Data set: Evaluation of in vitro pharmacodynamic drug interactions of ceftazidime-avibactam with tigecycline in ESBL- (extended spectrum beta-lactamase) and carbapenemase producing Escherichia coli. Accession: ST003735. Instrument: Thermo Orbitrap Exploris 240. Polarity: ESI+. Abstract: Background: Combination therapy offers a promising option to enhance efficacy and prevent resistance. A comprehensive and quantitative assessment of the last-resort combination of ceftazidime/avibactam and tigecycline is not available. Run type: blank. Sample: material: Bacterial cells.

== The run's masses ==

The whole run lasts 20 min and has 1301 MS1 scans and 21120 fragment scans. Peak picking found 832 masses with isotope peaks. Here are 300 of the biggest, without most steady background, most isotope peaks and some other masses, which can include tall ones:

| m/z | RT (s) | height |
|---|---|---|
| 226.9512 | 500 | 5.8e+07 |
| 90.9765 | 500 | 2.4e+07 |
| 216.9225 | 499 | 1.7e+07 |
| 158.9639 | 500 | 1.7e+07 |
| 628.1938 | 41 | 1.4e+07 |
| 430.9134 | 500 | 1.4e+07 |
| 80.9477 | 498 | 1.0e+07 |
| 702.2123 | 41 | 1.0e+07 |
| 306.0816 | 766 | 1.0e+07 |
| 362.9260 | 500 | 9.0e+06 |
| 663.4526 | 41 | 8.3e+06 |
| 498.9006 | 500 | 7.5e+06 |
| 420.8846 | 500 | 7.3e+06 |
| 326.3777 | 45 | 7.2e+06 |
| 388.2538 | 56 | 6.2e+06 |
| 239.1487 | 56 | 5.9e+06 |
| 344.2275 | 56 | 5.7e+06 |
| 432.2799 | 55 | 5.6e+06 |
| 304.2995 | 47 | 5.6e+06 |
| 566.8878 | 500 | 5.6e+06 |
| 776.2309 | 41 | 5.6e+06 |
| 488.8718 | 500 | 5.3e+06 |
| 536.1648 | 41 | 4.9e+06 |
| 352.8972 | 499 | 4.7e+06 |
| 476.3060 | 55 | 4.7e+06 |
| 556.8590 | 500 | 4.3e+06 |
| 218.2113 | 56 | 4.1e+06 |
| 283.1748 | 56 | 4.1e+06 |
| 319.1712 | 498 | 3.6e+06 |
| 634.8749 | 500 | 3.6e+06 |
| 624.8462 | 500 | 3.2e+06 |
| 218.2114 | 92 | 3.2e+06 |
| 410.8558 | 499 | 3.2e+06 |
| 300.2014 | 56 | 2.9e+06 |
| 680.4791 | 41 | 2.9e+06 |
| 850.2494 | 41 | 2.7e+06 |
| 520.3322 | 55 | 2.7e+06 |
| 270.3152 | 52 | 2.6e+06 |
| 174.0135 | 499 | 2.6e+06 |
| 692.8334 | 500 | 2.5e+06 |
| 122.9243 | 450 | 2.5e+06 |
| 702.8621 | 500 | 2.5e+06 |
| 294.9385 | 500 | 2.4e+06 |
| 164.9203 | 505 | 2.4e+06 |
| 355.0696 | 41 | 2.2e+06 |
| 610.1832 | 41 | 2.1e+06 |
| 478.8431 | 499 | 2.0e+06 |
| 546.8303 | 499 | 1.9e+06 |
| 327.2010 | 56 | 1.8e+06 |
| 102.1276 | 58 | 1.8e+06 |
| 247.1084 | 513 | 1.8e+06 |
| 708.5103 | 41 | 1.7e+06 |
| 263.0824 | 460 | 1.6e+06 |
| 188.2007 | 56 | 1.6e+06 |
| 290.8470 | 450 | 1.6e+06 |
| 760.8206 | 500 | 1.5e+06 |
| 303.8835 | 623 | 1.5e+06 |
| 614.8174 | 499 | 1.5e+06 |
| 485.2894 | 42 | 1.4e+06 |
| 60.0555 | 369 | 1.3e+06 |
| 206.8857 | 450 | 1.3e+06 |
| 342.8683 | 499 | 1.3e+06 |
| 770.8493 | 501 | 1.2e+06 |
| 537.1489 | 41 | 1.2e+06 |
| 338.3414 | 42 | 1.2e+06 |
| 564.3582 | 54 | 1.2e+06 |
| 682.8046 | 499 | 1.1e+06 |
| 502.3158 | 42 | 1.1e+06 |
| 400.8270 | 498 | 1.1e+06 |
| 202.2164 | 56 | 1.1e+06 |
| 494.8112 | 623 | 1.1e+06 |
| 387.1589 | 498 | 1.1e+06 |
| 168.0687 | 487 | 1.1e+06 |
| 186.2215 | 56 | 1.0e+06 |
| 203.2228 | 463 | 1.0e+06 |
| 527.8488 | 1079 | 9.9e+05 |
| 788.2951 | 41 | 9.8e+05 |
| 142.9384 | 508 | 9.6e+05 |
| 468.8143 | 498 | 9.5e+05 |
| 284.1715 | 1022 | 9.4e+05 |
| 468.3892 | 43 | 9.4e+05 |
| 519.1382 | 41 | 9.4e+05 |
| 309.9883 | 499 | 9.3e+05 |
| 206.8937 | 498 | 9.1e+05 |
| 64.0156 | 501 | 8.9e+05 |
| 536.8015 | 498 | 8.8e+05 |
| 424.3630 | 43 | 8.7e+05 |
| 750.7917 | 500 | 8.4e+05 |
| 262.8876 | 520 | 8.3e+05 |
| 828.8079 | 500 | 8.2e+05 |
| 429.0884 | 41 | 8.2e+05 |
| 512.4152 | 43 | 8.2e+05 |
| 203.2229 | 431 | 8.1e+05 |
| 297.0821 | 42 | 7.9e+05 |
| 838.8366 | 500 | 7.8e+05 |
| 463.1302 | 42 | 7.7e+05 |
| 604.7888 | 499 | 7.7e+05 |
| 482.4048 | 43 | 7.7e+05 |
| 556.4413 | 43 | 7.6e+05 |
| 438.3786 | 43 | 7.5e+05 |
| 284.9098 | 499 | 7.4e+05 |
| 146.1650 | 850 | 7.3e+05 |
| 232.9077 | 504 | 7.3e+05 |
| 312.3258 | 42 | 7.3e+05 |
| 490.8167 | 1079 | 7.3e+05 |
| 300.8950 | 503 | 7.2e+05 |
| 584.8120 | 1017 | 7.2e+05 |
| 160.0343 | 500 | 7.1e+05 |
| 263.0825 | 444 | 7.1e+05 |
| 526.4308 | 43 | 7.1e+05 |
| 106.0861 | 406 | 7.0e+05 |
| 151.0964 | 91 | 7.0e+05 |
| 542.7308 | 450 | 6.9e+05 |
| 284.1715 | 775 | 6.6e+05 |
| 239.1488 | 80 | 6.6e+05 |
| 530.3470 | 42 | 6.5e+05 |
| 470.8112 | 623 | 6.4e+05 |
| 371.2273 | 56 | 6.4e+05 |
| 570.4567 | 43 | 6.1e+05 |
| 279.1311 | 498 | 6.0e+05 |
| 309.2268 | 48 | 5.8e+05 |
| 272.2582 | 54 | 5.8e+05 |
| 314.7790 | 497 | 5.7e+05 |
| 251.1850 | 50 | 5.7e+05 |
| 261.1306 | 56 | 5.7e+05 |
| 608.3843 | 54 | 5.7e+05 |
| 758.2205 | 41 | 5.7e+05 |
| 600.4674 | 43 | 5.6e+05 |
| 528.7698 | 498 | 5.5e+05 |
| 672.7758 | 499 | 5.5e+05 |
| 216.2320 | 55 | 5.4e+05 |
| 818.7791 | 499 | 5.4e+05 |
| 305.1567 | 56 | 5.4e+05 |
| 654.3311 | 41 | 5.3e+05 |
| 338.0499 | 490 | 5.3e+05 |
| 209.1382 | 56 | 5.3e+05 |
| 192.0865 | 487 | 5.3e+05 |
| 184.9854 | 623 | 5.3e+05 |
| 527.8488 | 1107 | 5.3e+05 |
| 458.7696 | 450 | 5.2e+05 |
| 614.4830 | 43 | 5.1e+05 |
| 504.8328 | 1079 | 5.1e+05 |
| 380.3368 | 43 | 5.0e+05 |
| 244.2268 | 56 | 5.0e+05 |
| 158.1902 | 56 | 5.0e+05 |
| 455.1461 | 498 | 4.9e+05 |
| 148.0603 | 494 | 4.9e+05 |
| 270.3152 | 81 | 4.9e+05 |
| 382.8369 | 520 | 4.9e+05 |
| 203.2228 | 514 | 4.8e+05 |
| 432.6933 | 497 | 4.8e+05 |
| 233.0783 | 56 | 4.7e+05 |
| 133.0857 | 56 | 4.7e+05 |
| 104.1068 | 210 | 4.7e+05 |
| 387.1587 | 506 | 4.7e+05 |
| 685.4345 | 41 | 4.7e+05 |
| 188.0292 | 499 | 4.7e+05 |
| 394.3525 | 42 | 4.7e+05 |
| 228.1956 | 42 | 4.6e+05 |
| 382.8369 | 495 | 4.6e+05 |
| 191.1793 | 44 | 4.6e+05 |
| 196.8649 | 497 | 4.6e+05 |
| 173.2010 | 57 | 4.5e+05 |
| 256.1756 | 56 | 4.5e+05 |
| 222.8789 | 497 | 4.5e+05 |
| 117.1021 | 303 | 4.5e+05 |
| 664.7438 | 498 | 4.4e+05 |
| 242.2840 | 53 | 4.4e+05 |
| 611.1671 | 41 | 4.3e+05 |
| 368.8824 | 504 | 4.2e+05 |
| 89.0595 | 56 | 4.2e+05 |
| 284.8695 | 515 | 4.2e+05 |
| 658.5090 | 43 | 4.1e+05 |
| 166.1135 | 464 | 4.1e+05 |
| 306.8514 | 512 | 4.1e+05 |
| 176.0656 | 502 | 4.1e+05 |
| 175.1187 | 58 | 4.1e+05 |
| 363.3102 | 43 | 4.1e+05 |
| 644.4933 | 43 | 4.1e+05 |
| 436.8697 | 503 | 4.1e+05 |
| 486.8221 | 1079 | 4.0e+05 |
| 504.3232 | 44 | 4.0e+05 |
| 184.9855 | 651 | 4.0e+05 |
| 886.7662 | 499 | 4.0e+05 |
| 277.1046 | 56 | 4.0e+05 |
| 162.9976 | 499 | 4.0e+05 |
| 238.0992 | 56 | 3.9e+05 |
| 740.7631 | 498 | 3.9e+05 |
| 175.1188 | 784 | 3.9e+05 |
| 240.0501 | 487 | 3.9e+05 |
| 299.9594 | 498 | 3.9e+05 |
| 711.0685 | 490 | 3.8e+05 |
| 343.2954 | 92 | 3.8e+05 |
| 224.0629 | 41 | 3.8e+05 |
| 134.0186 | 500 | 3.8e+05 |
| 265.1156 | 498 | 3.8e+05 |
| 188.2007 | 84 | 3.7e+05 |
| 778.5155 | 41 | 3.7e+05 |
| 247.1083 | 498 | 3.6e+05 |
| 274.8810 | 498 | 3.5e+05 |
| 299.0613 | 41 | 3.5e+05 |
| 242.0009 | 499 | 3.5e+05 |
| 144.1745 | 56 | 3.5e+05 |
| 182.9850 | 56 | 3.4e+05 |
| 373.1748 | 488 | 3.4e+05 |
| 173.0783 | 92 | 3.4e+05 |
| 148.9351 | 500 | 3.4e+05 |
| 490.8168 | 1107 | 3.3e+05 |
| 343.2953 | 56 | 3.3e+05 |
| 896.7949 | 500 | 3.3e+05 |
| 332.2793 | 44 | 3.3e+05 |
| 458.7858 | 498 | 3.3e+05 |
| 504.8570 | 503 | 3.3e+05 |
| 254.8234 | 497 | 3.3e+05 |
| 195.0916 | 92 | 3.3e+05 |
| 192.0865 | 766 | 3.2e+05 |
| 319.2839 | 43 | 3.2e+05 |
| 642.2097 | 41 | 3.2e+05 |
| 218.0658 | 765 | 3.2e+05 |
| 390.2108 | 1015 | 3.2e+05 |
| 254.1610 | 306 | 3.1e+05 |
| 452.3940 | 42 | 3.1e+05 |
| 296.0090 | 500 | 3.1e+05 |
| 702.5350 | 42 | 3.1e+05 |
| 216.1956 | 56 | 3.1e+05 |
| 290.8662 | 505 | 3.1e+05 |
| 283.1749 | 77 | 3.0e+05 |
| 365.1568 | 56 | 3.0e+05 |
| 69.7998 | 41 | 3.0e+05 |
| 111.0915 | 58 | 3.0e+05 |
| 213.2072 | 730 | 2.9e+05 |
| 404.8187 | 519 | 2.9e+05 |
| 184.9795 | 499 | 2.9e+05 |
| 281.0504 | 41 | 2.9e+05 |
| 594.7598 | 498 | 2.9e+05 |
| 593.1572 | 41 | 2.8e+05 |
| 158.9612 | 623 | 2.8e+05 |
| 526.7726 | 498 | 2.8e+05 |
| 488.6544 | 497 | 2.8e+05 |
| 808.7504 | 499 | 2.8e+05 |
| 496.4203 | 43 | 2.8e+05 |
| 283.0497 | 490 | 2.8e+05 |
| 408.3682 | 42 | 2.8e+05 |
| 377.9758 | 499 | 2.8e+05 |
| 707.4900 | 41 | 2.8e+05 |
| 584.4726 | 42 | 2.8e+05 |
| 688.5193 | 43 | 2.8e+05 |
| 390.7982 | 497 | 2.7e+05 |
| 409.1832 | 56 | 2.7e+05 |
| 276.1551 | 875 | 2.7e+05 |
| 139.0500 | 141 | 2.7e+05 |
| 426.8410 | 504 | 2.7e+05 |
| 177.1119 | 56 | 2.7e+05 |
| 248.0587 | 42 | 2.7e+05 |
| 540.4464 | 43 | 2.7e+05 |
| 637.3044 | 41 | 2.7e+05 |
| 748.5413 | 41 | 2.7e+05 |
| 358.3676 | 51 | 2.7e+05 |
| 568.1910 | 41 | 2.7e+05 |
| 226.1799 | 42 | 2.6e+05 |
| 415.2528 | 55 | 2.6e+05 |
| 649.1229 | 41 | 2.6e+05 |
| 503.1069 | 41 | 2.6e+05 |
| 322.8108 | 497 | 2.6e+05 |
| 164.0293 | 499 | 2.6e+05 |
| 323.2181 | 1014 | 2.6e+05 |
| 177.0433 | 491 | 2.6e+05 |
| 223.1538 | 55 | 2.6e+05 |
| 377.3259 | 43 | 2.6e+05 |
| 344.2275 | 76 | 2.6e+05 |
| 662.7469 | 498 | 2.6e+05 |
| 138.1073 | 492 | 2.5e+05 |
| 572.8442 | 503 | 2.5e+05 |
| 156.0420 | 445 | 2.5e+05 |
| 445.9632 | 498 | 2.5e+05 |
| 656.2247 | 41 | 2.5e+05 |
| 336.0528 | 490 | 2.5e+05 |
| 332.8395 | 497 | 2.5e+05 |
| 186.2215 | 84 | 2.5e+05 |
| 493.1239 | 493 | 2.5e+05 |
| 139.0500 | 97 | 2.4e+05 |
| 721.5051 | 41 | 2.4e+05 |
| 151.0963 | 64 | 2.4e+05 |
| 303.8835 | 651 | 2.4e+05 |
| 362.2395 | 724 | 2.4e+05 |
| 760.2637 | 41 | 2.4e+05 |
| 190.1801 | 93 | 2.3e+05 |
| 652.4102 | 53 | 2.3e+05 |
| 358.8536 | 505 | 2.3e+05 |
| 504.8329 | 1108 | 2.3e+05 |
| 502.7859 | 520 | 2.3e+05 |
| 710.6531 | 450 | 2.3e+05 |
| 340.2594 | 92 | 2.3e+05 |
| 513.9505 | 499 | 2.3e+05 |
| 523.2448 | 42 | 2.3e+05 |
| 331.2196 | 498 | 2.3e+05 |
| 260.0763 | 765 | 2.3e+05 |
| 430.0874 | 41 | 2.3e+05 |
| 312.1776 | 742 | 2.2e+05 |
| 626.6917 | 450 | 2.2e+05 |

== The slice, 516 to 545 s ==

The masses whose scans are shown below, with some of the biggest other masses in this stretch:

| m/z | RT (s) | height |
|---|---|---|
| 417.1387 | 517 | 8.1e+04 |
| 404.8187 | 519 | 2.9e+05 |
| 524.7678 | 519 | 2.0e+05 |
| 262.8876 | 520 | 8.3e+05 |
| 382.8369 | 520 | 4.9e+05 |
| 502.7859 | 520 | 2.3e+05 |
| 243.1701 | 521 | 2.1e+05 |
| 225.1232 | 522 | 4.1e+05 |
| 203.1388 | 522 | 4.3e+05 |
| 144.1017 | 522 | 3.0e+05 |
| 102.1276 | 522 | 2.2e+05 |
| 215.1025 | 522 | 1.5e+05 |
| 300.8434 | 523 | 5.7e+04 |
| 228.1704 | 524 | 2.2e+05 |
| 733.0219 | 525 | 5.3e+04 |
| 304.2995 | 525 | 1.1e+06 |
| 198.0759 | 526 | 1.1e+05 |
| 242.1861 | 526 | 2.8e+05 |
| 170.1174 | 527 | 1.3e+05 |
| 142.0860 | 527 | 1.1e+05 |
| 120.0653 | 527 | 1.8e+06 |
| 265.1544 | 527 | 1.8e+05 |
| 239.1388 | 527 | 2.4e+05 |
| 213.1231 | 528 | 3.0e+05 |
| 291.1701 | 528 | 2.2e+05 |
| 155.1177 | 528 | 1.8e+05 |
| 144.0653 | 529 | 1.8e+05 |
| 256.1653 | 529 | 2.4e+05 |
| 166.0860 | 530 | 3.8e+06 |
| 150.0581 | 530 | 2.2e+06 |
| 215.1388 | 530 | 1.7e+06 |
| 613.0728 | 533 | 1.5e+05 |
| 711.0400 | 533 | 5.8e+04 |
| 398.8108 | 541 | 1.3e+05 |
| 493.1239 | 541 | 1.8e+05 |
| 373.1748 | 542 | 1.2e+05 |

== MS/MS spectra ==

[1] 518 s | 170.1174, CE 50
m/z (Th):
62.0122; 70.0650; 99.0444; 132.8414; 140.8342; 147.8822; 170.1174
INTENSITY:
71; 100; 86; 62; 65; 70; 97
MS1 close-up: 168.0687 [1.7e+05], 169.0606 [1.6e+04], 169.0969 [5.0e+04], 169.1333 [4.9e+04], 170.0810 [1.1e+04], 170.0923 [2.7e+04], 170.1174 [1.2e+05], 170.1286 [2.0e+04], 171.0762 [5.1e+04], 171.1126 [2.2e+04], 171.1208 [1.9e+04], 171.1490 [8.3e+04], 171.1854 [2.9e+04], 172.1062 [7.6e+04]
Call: Ion formula probably C9H16NO2+.

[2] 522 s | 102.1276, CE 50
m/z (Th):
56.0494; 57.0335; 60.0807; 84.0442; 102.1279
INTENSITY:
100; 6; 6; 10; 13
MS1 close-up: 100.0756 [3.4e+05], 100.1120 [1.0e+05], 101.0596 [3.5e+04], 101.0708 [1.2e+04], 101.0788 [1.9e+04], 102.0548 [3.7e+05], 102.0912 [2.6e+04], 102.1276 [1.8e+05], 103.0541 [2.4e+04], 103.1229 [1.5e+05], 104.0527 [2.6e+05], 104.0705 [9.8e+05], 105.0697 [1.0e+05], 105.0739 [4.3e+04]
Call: The ion is C6H16N+. The spectrum may be mixed.

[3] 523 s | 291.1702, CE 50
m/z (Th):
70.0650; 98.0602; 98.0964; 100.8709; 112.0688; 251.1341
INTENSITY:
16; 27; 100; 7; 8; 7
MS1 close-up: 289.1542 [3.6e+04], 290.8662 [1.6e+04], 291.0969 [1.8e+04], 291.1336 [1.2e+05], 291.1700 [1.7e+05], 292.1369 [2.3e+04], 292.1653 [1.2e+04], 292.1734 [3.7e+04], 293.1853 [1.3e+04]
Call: Tentatively ethyl piperidinoacetylaminobenzoate, CCOC(=O)c1ccc(NC(=O)CN2CCCCC2)cc1 or a related isomer (C16H22N2O3, [M+H]+). Confidence 0.52.
Assigned peaks:
70.0650: C4H8N+
98.0602: C5H8NO+ (C11H15NO2 lost)
98.0964: C6H12N+ (C10H11NO3 lost)
Candidates for C16H22N2O3 [M+H]+, with the chance of each:
ethyl piperidinoacetylaminobenzoate, CCOC(=O)c1ccc(NC(=O)CN2CCCCC2)cc1 (0.37)
CN1CCCCC1C(=O)NC(Cc1ccccc1)C(=O)O (0.05)
other (0.58)

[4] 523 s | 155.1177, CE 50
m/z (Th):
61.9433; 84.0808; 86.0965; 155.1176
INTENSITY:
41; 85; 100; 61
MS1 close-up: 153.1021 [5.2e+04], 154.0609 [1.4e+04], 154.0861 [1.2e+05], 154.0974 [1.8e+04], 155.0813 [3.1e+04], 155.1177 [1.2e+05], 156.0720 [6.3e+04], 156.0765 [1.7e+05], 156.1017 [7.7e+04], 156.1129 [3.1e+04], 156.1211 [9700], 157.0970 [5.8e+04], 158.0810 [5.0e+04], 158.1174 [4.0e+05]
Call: Ion C8H15N2O+, likely [M+H]+ of C8H14N2O; structure open. Confidence 0.71.
Assigned peaks:
84.0808: C5H10N+ (C3H5NO lost)
86.0965: C5H12N+ (C3H3NO lost)
155.1176: precursor

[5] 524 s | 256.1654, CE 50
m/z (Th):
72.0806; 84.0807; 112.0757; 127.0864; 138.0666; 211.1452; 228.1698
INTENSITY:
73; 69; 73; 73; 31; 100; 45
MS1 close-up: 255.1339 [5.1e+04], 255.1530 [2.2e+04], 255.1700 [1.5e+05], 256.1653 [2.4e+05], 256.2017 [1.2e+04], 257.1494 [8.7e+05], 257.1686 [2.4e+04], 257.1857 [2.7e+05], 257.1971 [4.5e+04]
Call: The ion is C12H22N3O3+. Confidence 0.99.
Assigned peaks:
72.0806: C4H10N+ (C8H12N2O3 lost)
84.0807: C5H10N+ (C7H12N2O3 lost)
112.0757: C6H10NO+ (C6H12N2O2 lost)
127.0864: C6H11N2O+ (C6H11NO2 lost)
138.0666: C6H8N3O+ (C6H14O2 lost)
228.1698: C11H22N3O2+ (CO lost)

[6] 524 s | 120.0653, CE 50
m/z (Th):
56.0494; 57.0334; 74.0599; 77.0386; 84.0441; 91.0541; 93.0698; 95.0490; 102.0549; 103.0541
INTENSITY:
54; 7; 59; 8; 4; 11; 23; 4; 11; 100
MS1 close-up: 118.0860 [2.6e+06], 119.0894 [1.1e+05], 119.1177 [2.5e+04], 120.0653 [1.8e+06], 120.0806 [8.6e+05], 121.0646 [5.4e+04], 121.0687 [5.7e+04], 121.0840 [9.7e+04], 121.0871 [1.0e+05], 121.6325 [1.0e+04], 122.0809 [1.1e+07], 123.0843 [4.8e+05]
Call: The ion is C4H10NO3+.

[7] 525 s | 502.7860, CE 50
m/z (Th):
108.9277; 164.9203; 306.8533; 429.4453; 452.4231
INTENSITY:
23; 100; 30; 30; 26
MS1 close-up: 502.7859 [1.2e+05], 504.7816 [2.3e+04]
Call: Likely inorganic or metal-containing ion. Confidence 0.65.

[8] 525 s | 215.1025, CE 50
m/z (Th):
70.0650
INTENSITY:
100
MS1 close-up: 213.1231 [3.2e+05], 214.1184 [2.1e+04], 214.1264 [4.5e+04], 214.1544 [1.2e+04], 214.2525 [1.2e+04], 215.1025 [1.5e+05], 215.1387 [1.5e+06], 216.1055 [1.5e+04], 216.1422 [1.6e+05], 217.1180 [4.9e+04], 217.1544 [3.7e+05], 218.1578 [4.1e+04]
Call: Ion C9H15N2O4+, likely [M+H]+ of C9H14N2O4; structure open. Confidence 0.88. Likely class: Carboxylic acids and derivatives. The spectrum may be mixed.
Assigned peaks:
70.0650: C4H8N+ (C5H7NO4 lost)

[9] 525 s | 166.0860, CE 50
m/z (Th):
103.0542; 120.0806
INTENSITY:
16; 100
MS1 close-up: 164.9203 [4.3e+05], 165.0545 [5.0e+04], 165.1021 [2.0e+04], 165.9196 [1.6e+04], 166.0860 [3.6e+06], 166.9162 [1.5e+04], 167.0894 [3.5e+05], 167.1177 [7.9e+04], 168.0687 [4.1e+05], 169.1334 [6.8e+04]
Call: Putatively Phenylalanine (C9H11NO2, [M+H]+): NC(Cc1ccccc1)C(=O)O.
Assigned peaks:
103.0542: C8H7+ (CH5NO2 lost)
120.0806: C8H10N+ (CH2O2 lost)

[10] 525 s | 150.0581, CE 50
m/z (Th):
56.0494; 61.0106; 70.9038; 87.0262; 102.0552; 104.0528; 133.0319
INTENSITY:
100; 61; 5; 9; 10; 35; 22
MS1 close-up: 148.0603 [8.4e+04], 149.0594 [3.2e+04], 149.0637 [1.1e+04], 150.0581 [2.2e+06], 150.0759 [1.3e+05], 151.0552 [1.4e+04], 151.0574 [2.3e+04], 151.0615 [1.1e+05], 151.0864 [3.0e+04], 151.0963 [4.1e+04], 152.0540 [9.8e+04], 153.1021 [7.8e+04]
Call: [M+H]+ of Methionine (C5H11NO2S); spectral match. CSCCC(N)C(=O)O.
Assigned peaks:
56.0494: C3H6N+ (C2H6O2S lost)
61.0106: C2H5S+ (C3H7NO2 lost)
102.0552: C4H8NO2+ (CH4S lost)
104.0528: C4H10NS+ (CH2O2 lost)
133.0319: C5H9O2S+ (NH3 lost)

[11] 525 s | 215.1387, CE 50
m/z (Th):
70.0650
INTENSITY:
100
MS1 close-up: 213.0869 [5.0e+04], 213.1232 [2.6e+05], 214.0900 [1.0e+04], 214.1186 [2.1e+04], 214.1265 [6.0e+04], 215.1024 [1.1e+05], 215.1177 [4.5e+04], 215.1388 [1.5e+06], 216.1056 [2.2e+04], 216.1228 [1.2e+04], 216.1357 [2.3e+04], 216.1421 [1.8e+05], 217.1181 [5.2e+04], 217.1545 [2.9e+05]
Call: Likely H-Pro-Val-OH, CC(C)C(NC(=O)C1CCCN1)C(=O)O or a close isomer (C10H18N2O3, [M+H]+). Confidence 0.77.
Assigned peaks:
70.0650: C4H8N+ (C6H11NO3 lost)

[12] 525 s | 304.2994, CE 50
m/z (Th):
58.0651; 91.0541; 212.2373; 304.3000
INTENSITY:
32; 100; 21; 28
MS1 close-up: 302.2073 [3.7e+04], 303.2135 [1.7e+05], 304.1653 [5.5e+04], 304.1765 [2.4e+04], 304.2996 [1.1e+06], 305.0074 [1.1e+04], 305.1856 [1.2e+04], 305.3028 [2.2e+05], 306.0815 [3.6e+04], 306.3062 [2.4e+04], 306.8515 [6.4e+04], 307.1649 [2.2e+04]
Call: [M]+ of C21H38N: Benzododecinium, CCCCCCCCCCCC[N+](C)(C)Cc1ccccc1, or an isomer much like it. Confidence 0.97. Likely class: Benzene and substituted derivatives.
Assigned peaks:
58.0651: C3H8N+
91.0541: C7H7+
212.2373: C14H30N+ (C7H8 lost)
304.3000: precursor

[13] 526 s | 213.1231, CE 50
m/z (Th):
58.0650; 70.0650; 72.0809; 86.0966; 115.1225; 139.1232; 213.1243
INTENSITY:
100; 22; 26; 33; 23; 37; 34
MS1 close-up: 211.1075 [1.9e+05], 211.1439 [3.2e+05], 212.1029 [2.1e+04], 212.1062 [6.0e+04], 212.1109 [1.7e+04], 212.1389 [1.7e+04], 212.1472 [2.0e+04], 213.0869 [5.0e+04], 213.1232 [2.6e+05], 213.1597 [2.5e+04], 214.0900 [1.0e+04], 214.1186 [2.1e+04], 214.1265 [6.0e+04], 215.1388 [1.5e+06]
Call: The ion is C10H17N2O3+. Confidence 0.99.
Assigned peaks:
58.0650: C3H8N+ (C7H9NO3 lost)
70.0650: C4H8N+ (C6H9NO3 lost)
72.0809: C4H10N+ (C6H7NO3 lost)
86.0966: C5H12N+ (C5H5NO3 lost)
115.1225: C6H15N2+ (C4H2O3 lost)
139.1232: C8H15N2+ (C2H2O3 lost)
213.1243: precursor

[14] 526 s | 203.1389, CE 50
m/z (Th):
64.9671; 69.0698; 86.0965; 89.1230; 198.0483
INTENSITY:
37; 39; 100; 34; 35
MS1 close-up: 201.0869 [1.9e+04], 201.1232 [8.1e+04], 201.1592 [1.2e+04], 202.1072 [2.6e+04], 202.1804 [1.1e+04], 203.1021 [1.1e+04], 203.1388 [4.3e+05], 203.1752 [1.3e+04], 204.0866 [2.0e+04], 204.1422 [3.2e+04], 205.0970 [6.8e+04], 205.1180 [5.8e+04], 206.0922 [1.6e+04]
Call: The ion is C9H19N2O3+. Confidence 0.93.
Assigned peaks:
69.0698: C5H9+ (C4H10N2O3 lost)
86.0965: C5H12N+ (C4H7NO3 lost)
Candidates for C9H18N2O3 [M+H]+, with the chance of each:
Leu-ala, CC(C)CC(N)C(=O)NC(C)C(=O)O (0.09)
Ala-Ile, CCC(C)C(NC(=O)C(C)N)C(=O)O (0.06)
H-ile-ala-oh, CCC(C)C(N)C(=O)NC(C)C(=O)O (0.05)
other (0.80)

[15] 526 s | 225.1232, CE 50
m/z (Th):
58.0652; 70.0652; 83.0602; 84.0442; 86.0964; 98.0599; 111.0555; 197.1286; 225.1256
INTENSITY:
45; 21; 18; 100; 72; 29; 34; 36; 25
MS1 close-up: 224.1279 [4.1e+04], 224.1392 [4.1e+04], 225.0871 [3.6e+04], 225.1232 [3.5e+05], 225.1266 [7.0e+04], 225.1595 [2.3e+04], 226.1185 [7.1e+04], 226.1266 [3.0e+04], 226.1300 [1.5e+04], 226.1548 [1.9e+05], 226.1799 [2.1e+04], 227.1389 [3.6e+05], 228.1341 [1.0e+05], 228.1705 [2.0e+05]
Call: The ion is C11H17N2O3+. Confidence 0.99.
Assigned peaks:
58.0652: C3H8N+ (C8H9NO3 lost)
70.0652: C4H8N+ (C7H9NO3 lost)
83.0602: C4H7N2+ (C7H10O3 lost)
84.0442: C4H6NO+ (C7H11NO2 lost)
86.0964: C5H12N+ (C6H5NO3 lost)
98.0599: C5H8NO+ (C6H9NO2 lost)
111.0555: C5H7N2O+ (C6H10O2 lost)
197.1286: C10H17N2O2+ (CO lost)
225.1256: precursor

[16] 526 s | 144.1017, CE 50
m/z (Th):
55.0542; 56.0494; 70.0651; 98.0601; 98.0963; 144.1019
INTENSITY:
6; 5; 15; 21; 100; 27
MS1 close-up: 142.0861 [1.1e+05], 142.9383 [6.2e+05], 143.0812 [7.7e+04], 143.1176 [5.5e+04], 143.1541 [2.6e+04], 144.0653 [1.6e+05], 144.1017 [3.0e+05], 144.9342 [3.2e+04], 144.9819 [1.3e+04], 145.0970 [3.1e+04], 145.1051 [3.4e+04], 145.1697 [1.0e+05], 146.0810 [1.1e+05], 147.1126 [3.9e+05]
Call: The ion is C7H14NO2+. Confidence 1.00.
Assigned peaks:
55.0542: C4H7+ (C3H7NO2 lost)
56.0494: C3H6N+ (C4H8O2 lost)
70.0651: C4H8N+ (C3H6O2 lost)
98.0601: C5H8NO+ (C2H6O lost)
98.0963: C6H12N+ (CH2O2 lost)
144.1019: precursor

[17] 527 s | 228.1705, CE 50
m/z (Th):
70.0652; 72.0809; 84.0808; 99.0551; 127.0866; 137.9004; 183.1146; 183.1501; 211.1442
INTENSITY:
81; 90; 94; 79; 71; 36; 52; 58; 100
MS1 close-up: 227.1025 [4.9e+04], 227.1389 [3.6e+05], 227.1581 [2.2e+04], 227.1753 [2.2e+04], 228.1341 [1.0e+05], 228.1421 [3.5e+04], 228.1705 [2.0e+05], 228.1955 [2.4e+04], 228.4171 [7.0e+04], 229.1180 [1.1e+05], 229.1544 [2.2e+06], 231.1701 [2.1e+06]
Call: The ion is C11H22N3O2+. Confidence 0.97.
Assigned peaks:
70.0652: C4H8N+ (C7H14N2O2 lost)
72.0809: C4H10N+ (C7H12N2O2 lost)
84.0808: C5H10N+ (C6H12N2O2 lost)
99.0551: C4H7N2O+ (C7H15NO lost)
127.0866: C6H11N2O+ (C5H11NO lost)
211.1442: C11H19N2O2+ (NH3 lost)

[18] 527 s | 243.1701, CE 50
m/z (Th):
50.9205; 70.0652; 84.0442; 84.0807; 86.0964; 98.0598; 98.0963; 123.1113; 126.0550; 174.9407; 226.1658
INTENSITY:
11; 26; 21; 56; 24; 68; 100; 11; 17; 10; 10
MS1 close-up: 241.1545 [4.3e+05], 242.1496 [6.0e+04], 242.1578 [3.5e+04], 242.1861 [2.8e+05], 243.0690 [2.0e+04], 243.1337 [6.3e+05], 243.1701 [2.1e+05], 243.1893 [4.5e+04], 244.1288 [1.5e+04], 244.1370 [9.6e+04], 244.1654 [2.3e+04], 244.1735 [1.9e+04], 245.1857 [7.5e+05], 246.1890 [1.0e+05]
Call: The ion is C12H23N2O3+. Confidence 0.96.
Assigned peaks:
70.0652: C4H8N+ (C8H15NO3 lost)
84.0442: C4H6NO+ (C8H17NO2 lost)
84.0807: C5H10N+ (C7H13NO3 lost)
86.0964: C5H12N+ (C7H11NO3 lost)
98.0598: C5H8NO+ (C7H15NO2 lost)
98.0963: C6H12N+ (C6H11NO3 lost)
126.0550: C6H8NO2+ (C6H15NO lost)

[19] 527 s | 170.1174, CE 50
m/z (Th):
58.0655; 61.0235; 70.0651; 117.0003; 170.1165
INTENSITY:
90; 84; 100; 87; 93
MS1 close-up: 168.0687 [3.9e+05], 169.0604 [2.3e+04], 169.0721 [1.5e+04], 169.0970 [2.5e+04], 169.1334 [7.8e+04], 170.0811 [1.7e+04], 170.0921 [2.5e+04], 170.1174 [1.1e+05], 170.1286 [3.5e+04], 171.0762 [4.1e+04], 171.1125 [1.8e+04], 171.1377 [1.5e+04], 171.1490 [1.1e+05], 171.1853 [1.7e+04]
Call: The ion is C9H16NO2+. Confidence 0.98.
Assigned peaks:
58.0655: C3H8N+ (C6H8O2 lost)
70.0651: C4H8N+ (C5H8O2 lost)
170.1165: precursor

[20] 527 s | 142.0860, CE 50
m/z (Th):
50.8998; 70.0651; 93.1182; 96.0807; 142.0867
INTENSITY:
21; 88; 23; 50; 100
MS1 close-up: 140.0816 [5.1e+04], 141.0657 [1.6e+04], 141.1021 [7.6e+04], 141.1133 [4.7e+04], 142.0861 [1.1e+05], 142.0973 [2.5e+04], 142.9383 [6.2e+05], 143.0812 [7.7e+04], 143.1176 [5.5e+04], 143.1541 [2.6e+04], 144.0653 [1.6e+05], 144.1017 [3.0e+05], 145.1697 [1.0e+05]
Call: The ion is C7H12NO2+. Confidence 0.99.
Assigned peaks:
70.0651: C4H8N+ (C3H4O2 lost)
96.0807: C6H10N+ (CH2O2 lost)
142.0867: precursor

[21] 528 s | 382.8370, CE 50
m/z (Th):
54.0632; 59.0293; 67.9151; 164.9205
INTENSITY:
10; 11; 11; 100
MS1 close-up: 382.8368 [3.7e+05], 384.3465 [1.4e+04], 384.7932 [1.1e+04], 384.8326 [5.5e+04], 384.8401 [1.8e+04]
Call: Likely inorganic or metal-containing ion. Confidence 0.65.

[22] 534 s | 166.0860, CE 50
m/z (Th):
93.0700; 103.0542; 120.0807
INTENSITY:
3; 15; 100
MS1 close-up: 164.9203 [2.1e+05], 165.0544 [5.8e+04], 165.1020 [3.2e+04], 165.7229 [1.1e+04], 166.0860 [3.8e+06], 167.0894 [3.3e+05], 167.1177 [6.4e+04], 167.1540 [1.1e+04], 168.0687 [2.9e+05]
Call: Level 2: Phenylalanine | C9H11NO2 | [M+H]+ | NC(Cc1ccccc1)C(=O)O.
Assigned peaks:
93.0700: C7H9+ (C2H3NO2 lost)
103.0542: C8H7+ (CH5NO2 lost)
120.0807: C8H10N+ (CH2O2 lost)

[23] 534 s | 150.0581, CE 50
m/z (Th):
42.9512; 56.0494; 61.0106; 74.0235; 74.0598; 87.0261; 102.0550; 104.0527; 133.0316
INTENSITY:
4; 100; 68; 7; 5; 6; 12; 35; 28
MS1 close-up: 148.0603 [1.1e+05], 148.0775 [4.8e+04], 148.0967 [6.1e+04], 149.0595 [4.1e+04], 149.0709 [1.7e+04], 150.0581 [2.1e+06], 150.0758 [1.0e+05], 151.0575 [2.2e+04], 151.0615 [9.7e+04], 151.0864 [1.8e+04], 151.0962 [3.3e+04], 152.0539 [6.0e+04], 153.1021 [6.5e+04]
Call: Putatively Methionine (C5H11NO2S, [M+H]+): CSCCC(N)C(=O)O.
Assigned peaks:
56.0494: C3H6N+ (C2H6O2S lost)
61.0106: C2H5S+ (C3H7NO2 lost)
74.0235: C2H4NO2+ (C3H8S lost)
74.0598: C3H8NO+ (C2H4OS lost)
87.0261: C4H7S+ (CH5NO2 lost)
102.0550: C4H8NO2+ (CH4S lost)
104.0527: C4H10NS+ (CH2O2 lost)
133.0316: C5H9O2S+ (NH3 lost)

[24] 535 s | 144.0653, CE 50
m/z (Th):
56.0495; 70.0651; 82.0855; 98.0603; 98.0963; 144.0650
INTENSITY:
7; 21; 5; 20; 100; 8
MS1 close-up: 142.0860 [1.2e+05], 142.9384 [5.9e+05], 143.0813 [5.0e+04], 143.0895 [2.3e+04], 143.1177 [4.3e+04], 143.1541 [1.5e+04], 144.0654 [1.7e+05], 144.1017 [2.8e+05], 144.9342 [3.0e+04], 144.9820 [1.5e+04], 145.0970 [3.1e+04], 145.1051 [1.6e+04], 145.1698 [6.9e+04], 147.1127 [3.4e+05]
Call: Ion C6H10NO3+, likely [M+H]+ of C6H9NO3; structure open. Much of the strong signal is not assigned to this ion. The spectrum may be mixed.

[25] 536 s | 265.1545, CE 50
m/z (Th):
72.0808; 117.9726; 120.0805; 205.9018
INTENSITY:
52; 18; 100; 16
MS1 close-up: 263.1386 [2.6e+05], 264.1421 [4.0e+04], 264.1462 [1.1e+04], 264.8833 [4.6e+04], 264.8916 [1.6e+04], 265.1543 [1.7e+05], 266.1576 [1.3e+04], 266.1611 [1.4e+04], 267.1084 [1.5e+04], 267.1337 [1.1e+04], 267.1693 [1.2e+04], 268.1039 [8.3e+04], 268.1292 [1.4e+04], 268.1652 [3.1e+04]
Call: Ion C14H21N2O3+, likely [M+H]+ of C14H20N2O3; structure open. Confidence 0.72.
Assigned peaks:
72.0808: C4H10N+ (C10H11NO3 lost)
120.0805: C8H10N+ (C6H11NO3 lost)
Candidates for C14H20N2O3 [M+H]+, with the chance of each:
Valylphenylalanine, CC(C)C(N)C(=O)NC(Cc1ccccc1)C(=O)O (0.17)
Phenylalanylvaline, CC(C)C(NC(=O)C(N)Cc1ccccc1)C(=O)O (0.07)
other (0.76)

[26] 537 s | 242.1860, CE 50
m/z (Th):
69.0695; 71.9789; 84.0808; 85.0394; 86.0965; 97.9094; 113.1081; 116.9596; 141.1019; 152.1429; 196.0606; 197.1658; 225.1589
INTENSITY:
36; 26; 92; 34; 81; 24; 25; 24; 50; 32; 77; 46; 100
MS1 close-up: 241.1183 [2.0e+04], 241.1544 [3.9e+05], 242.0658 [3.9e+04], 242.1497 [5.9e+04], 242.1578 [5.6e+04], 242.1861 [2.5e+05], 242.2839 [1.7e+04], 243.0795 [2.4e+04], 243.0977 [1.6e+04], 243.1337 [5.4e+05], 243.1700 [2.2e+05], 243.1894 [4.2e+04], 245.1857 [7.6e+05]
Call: Ion C12H24N3O2+, likely [M+H]+ of C12H23N3O2; structure open. Confidence 0.72.
Assigned peaks:
69.0695: C5H9+ (C7H15N3O2 lost)
84.0808: C5H10N+ (C7H14N2O2 lost)
85.0394: C3H5N2O+ (C9H19NO lost)
86.0965: C5H12N+ (C7H12N2O2 lost)
113.1081: C6H13N2+ (C6H11NO2 lost)
141.1019: C7H13N2O+ (C5H11NO lost)
152.1429: C10H18N+ (C2H6N2O2 lost)
225.1589: C12H21N2O2+ (NH3 lost)
Candidates for C12H23N3O2 [M+H]+, with the chance of each:
3-(4-aminobutyl)-6-(2-methylpropyl)piperazine-2,5-dione, CC(C)CC1NC(=O)C(CCCCN)NC1=O (0.34)
3-(4-aminobutyl)-6-[(2S)-butan-2-yl]piperazine-2,5-dione, CCC(C)C1NC(=O)C(CCCCN)NC1=O (in silico) (0.12)
other (0.54)

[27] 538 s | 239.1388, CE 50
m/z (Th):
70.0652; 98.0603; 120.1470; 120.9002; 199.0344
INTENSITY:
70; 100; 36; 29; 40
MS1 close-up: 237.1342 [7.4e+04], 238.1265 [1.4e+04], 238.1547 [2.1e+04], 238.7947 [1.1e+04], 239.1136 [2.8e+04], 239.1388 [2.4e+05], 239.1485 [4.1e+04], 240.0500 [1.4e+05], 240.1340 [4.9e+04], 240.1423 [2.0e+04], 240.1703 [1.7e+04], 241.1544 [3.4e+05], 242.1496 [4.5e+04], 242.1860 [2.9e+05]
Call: Ion formula probably C12H19N2O3+. Confidence 0.87.
Assigned peaks:
70.0652: C4H8N+ (C8H11NO3 lost)
98.0603: C5H8NO+ (C7H11NO2 lost)

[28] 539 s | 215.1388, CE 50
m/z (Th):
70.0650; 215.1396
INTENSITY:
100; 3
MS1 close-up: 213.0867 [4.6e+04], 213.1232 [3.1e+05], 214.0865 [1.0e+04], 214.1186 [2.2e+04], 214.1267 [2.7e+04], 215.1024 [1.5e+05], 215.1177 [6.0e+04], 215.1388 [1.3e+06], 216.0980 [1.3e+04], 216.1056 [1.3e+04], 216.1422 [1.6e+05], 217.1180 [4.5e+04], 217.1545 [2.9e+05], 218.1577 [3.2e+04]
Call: Likely H-Pro-Val-OH, CC(C)C(NC(=O)C1CCCN1)C(=O)O or a close isomer (C10H18N2O3, [M+H]+). Confidence 0.78.
Assigned peaks:
70.0650: C4H8N+ (C6H11NO3 lost)
215.1396: precursor

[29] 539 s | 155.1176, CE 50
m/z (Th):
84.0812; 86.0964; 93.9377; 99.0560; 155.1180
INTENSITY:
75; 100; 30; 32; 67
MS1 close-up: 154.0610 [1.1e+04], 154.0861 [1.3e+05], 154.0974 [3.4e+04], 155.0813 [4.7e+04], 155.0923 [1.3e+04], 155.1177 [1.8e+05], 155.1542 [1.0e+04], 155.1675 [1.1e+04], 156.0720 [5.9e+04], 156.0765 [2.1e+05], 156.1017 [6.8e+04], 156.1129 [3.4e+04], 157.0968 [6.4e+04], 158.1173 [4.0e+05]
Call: Ion C8H15N2O+, likely [M+H]+ of C8H14N2O; structure open. Confidence 0.79.
Assigned peaks:
84.0812: C5H10N+ (C3H5NO lost)
86.0964: C5H12N+ (C3H3NO lost)
99.0560: C4H7N2O+ (C4H8 lost)
155.1180: precursor

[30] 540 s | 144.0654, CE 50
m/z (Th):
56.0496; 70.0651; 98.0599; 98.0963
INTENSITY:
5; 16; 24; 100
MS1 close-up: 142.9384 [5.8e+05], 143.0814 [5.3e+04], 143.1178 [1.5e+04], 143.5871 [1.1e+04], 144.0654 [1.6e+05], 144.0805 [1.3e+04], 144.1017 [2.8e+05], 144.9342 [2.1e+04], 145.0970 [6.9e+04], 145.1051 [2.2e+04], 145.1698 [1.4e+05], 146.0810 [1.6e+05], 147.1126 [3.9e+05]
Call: Ion C6H10NO3+, likely [M+H]+ of C6H9NO3; structure open. Much of the strong signal is not assigned to this ion. The spectrum may be mixed.

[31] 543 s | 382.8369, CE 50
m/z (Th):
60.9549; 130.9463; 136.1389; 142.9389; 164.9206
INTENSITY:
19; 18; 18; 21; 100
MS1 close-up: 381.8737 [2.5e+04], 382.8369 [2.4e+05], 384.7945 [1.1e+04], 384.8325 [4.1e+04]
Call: Likely inorganic or metal-containing ion. Confidence 0.65.

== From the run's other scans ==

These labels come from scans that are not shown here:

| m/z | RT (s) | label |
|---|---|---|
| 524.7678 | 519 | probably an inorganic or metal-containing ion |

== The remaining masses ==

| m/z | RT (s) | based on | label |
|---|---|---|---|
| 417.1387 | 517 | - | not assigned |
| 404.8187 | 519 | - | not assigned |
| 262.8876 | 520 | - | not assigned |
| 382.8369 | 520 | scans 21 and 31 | probably an inorganic or metal-containing ion |
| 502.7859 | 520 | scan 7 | probably an inorganic or metal-containing ion |
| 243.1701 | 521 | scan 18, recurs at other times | C12H23N2O3+ (perhaps background, or a peak's tail) |
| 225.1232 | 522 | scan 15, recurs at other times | C11H17N2O3+ (perhaps background, or a peak's tail) |
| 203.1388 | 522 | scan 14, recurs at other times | C9H19N2O3+ (perhaps background, or a peak's tail) |
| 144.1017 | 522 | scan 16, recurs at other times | C7H14NO2+ (perhaps background, or a peak's tail) |
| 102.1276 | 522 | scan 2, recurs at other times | probably C6H16N+ (the spectrum may be mixed) (perhaps background, or a peak's tail) |
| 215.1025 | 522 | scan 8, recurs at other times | probably C9H14N2O4 [M+H]+ (the spectrum may be mixed) (perhaps background, or a peak's tail) |
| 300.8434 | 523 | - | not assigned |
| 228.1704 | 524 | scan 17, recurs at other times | C11H22N3O2+ (perhaps background, or a peak's tail) |
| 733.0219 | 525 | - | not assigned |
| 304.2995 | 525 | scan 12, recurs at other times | Benzododecinium or an isomer, C21H38N [M]+, usually a lab contaminant (perhaps background, or a peak's tail) |
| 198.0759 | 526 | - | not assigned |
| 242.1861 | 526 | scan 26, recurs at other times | probably C12H23N3O2 [M+H]+ (perhaps background, or a peak's tail) |
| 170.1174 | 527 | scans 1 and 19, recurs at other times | tentatively C9H16NO2+ (perhaps background, or a peak's tail) |
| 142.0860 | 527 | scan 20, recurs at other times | C7H12NO2+ (perhaps background, or a peak's tail) |
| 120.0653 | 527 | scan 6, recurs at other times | probably C4H10NO3+ (perhaps background, or a peak's tail) |
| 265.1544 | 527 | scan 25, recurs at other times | probably C14H20N2O3 [M+H]+ (perhaps background, or a peak's tail) |
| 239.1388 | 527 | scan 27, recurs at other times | tentatively C12H19N2O3+ (perhaps background, or a peak's tail) |
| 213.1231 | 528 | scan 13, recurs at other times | C10H17N2O3+ (perhaps background, or a peak's tail) |
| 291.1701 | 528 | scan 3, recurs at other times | tentatively ethyl piperidinoacetylaminobenzoate or an isomer, C16H22N2O3 [M+H]+ (perhaps background, or a peak's tail) |
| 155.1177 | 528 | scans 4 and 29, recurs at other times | probably C8H14N2O [M+H]+ (perhaps background, or a peak's tail) |
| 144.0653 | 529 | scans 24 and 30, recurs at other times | probably C6H9NO3 [M+H]+ (the spectrum may be mixed) (perhaps background, or a peak's tail) |
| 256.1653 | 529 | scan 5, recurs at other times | C12H22N3O3+ (perhaps background, or a peak's tail) |
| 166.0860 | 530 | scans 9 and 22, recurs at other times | putatively Phenylalanine, C9H11NO2 [M+H]+ (perhaps background, or a peak's tail) |
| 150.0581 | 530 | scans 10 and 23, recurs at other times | putatively Methionine, C5H11NO2S [M+H]+ (perhaps background, or a peak's tail) |
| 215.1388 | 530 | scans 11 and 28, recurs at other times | likely H-Pro-Val-OH or an isomer, C10H18N2O3 [M+H]+ (perhaps background, or a peak's tail) |
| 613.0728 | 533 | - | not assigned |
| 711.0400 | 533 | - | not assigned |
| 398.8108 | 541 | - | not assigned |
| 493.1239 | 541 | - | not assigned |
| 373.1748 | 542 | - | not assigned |